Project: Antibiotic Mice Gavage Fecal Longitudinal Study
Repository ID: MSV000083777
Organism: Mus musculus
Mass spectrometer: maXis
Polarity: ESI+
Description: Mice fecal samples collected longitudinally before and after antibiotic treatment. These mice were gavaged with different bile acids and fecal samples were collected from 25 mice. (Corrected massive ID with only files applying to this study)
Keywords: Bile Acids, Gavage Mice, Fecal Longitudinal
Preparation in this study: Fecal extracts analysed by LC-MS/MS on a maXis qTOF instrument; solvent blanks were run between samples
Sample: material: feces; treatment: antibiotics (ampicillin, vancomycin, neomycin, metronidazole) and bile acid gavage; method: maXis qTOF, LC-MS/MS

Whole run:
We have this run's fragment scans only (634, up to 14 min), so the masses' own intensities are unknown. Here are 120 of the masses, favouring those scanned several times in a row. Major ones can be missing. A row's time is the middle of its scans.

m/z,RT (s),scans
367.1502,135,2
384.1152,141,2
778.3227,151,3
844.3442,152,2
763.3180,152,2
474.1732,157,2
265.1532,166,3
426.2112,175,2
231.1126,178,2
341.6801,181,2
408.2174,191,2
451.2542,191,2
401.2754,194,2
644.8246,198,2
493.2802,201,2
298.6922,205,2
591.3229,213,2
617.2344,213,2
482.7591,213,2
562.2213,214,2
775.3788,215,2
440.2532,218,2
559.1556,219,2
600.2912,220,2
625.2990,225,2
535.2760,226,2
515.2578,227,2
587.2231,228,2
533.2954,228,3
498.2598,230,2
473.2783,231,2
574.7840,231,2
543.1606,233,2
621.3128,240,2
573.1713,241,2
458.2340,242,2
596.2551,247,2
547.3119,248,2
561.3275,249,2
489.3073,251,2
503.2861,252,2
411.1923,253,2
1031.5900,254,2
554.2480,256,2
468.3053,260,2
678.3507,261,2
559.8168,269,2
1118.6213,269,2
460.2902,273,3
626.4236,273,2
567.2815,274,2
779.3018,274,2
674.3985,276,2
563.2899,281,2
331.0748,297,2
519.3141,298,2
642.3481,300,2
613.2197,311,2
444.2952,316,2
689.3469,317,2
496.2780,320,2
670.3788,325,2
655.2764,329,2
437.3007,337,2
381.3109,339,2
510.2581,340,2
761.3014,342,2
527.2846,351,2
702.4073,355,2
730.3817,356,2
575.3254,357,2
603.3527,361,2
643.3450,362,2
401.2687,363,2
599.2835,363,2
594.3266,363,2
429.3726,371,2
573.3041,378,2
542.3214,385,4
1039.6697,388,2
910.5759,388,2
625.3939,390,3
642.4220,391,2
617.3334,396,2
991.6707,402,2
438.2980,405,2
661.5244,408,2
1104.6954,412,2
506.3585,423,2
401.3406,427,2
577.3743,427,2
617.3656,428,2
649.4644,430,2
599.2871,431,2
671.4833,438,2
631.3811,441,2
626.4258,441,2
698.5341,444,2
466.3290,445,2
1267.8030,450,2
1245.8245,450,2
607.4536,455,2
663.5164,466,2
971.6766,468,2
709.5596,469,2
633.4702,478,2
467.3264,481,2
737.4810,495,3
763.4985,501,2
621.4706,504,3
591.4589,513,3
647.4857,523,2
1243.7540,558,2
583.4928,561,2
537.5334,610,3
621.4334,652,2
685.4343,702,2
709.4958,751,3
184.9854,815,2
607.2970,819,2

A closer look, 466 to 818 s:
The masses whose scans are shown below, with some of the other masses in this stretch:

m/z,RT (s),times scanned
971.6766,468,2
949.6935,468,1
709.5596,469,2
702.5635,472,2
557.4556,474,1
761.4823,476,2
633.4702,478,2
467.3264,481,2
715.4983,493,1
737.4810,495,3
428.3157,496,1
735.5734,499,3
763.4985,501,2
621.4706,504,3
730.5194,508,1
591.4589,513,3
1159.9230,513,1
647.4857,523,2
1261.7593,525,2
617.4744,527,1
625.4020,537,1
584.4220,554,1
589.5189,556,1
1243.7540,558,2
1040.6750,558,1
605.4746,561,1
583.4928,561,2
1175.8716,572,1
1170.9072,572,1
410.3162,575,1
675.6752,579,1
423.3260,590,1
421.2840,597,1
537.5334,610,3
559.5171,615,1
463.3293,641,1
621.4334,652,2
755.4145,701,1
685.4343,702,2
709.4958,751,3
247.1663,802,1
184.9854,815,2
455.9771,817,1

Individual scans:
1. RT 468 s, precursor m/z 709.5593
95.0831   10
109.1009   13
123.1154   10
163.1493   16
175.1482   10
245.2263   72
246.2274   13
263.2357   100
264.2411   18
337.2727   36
Ion formula C42H77O8+; adduct and structure open. Estimated probability 1.00.
Peaks: m/z 109.1009 C8H13+; m/z 175.1482 C13H19+; m/z 245.2263 C18H29+; m/z 263.2357 C18H31O+; m/z 337.2727 C21H37O3+

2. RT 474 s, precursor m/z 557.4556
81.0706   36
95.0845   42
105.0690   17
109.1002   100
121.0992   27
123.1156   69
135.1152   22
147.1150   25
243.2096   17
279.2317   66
Ion formula C36H61O4+; adduct and structure open. Estimated probability 1.00. Class: Fatty Acyls.
Peaks: m/z 81.0706 C6H9+; m/z 95.0845 C7H11+; m/z 105.0690 C8H9+; m/z 109.1002 C8H13+; m/z 243.2096 C18H27+; m/z 279.2317 C18H31O2+

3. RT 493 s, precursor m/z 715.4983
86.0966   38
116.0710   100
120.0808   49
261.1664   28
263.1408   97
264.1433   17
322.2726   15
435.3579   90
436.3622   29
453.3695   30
Likely formula C40H66N4O7 ([M+H]+, ion C40H67N4O7+). Estimated probability 0.93.
Peaks: m/z 86.0966 C5H12N+; m/z 116.0710 C5H10NO2+; m/z 120.0808 C8H10N+; m/z 263.1408 C17H17N3+•; m/z 322.2726 C20H36NO2+; m/z 435.3579 C26H47N2O3+

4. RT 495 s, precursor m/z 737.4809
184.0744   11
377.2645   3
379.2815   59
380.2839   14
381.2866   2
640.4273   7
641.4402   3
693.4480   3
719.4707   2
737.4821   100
Elutes with scan 3, and the two masses fit one molecule, C40H66N4O7, as [M+H]+ there and [M+Na]+ here. So this ion is probably C40H66N4NaO7+.
Peaks: m/z 693.4480 C39H62N2NaO7+ (CH4N2 lost); m/z 737.4821 C40H66N4NaO7+ (precursor)

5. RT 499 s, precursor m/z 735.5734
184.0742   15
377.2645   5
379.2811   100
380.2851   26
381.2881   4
Ion formula C42H80NaO8+; adduct and structure open. Estimated probability 0.95.
Peaks: m/z 377.2645 C21H38NaO4+; m/z 379.2811 C21H40NaO4+

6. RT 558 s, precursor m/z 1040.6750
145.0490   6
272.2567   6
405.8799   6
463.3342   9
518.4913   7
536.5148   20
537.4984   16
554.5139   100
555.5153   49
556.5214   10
Best ion formula, uncertain: C52H98NO19+. A better scan would help confirm this. Some main peaks are unassigned, so the spectrum may be mixed.

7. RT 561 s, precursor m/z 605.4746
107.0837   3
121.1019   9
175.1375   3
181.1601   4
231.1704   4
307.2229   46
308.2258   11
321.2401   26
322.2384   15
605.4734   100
Best ion formula, uncertain: C35H66NaO6+. A better scan would help confirm this. Estimated probability 0.69.
Peaks: m/z 121.1019 C9H13+; m/z 231.1704 C14H24NaO+; m/z 307.2229 C17H32NaO3+; m/z 605.4734 C35H66NaO6+ (precursor)

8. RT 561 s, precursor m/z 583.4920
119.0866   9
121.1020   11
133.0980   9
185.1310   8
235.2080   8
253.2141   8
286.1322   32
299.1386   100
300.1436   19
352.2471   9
Best ion formula, uncertain: C35H67O6+. This ion alone may not settle the call. Some main peaks are unassigned, so the spectrum may be mixed.

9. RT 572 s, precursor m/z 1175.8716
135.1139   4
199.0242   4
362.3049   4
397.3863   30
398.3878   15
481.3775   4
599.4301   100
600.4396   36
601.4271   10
Best ion formula, uncertain: C70H120NaO12+. Some main peaks are unassigned, so the spectrum may be mixed.

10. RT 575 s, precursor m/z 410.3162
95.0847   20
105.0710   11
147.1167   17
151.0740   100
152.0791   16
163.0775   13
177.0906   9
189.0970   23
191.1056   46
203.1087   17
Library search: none. No confident formula. By mass alone: 147.1167 C11H15+, 95.0847 C7H11+.

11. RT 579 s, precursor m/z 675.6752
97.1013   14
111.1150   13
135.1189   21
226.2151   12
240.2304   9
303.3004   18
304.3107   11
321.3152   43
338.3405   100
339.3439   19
Best ion formula, uncertain: C44H87N2O2+. Estimated probability 0.55.
Peaks: m/z 97.1013 C7H13+; m/z 226.2151 C14H28NO+; m/z 240.2304 C15H30NO+; m/z 303.3004 C17H39N2O2+; m/z 321.3152 C22H41O+; m/z 338.3405 C22H44NO+

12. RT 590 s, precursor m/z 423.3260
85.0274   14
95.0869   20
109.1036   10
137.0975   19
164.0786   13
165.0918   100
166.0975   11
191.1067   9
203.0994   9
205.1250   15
Best ion formula, uncertain: C29H43O2+. Estimated probability 0.57.
Peaks: m/z 85.0274 C4H5O2+; m/z 165.0918 C10H13O2+; m/z 191.1067 C12H15O2+

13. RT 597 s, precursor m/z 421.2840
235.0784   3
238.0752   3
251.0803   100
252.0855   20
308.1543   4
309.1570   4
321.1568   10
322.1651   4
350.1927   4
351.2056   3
Likely formula C27H36N2O2 ([M+H]+, ion C27H37N2O2+). A better scan would help confirm this. Estimated probability 0.72.
Possible structures for C27H36N2O2 [M+H]+ (probability): 1-(2-ethylhexylamino)-4-(pentylamino)anthracene-9,10-dione, CCCCCNc1ccc(NCC(CC)CCCC)c2c1C(=O)c1ccccc1C2=O 0.09; CCCCCCCCNc1ccc(NCCCCC)c2c1C(=O)c1ccccc1C2=O (in silico) 0.07; something else 0.84
Peaks: m/z 251.0803 C15H11N2O2+

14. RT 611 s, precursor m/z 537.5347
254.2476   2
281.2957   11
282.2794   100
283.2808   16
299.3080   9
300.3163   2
Tentatively N-[2-(hexadecanoylamino)ethyl]hexadecanamide, CCCCCCCCCCCCCCCC(=O)NCCNC(=O)CCCCCCCCCCCCCCC or a related isomer (C34H68N2O2, [M+H]+). Estimated probability 0.68.
Peaks: m/z 281.2957 C18H37N2+; m/z 282.2794 C18H36NO+

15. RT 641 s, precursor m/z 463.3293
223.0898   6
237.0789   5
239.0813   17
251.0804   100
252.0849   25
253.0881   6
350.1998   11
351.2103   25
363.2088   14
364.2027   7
Likely formula C30H42N2O2 ([M+H]+, ion C30H43N2O2+). A better scan would help confirm this. Estimated probability 0.82.
Possible structures for C30H42N2O2 [M+H]+ (probability): 1,4-bis(2-ethylhexylamino)anthracene-9,10-dione, CCCCC(CC)CNc1ccc(NCC(CC)CCCC)c2c1C(=O)c1ccccc1C2=O 0.15; 1,4-bis(octylamino)anthracene-9,10-dione, CCCCCCCCNc1ccc(NCCCCCCCC)c2c1C(=O)c1ccccc1C2=O 0.12; something else 0.73
Peaks: m/z 239.0813 C14H11N2O2+; m/z 251.0804 C15H11N2O2+; m/z 350.1998 C22H26N2O2+•

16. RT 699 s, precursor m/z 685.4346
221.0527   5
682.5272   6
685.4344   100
Ion formula C42H63NaO4P+; adduct and structure open. This ion alone may not settle the call.

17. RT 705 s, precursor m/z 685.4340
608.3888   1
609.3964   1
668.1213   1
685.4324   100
Best ion formula, uncertain: C42H63NaO4P+. This ion alone may not settle the call.

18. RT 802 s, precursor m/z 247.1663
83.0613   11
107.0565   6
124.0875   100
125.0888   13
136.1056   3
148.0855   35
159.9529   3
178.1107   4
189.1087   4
Best ion formula, uncertain: C12H19N6+. The call may need more than this one scan. Estimated probability 0.76.
Peaks: m/z 83.0613 C4H7N2+; m/z 124.0875 C6H10N3+

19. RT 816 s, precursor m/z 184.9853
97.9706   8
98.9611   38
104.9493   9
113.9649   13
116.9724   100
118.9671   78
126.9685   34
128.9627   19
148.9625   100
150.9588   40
Likely inorganic or metal-containing ion. Estimated probability 0.80.

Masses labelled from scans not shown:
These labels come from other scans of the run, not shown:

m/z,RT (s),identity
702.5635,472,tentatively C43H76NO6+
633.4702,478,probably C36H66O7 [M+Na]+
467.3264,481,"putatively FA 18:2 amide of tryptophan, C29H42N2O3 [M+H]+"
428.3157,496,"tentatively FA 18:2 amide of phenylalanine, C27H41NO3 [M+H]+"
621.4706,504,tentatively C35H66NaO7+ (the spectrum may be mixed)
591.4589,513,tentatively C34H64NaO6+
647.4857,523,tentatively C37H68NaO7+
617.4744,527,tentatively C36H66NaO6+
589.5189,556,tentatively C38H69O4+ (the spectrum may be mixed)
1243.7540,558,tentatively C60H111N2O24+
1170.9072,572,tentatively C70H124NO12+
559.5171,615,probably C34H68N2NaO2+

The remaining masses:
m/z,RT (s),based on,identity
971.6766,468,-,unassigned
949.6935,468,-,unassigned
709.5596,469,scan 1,C42H77O8+
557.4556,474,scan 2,C36H61O4+
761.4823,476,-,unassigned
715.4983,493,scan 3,probably C40H66N4O7 [M+H]+
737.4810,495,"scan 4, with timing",probably [M+Na]+ of the molecule that gives 715.4983 (C40H66N4O7)
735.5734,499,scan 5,C42H80NaO8+
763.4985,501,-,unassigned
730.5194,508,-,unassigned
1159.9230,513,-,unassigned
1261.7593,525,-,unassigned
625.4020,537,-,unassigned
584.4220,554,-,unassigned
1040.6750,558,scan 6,tentatively C52H98NO19+ (the spectrum may be mixed)
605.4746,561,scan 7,tentatively C35H66NaO6+
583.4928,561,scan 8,tentatively C35H67O6+ (the spectrum may be mixed)
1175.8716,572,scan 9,tentatively C70H120NaO12+ (the spectrum may be mixed)
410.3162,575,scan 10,unassigned
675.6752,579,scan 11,tentatively C44H87N2O2+
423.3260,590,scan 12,tentatively C29H43O2+
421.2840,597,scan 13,probably C27H36N2O2 [M+H]+
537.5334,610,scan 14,"tentatively N-[2-(hexadecanoylamino)ethyl]hexadecanamide or an isomer, C34H68N2O2 [M+H]+, usually a lab contaminant"
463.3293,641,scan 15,probably C30H42N2O2 [M+H]+
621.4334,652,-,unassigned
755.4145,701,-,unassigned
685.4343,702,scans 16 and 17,probably C42H63NaO4P+
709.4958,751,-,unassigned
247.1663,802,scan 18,tentatively C12H19N6+
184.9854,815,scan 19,probably an inorganic or metal-containing ion
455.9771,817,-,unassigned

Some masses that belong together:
- At 493 s, 2 masses probably come from one molecule, C40H66N4O7: 715.4983 [M+H]+ and 737.4810 [M+Na]+.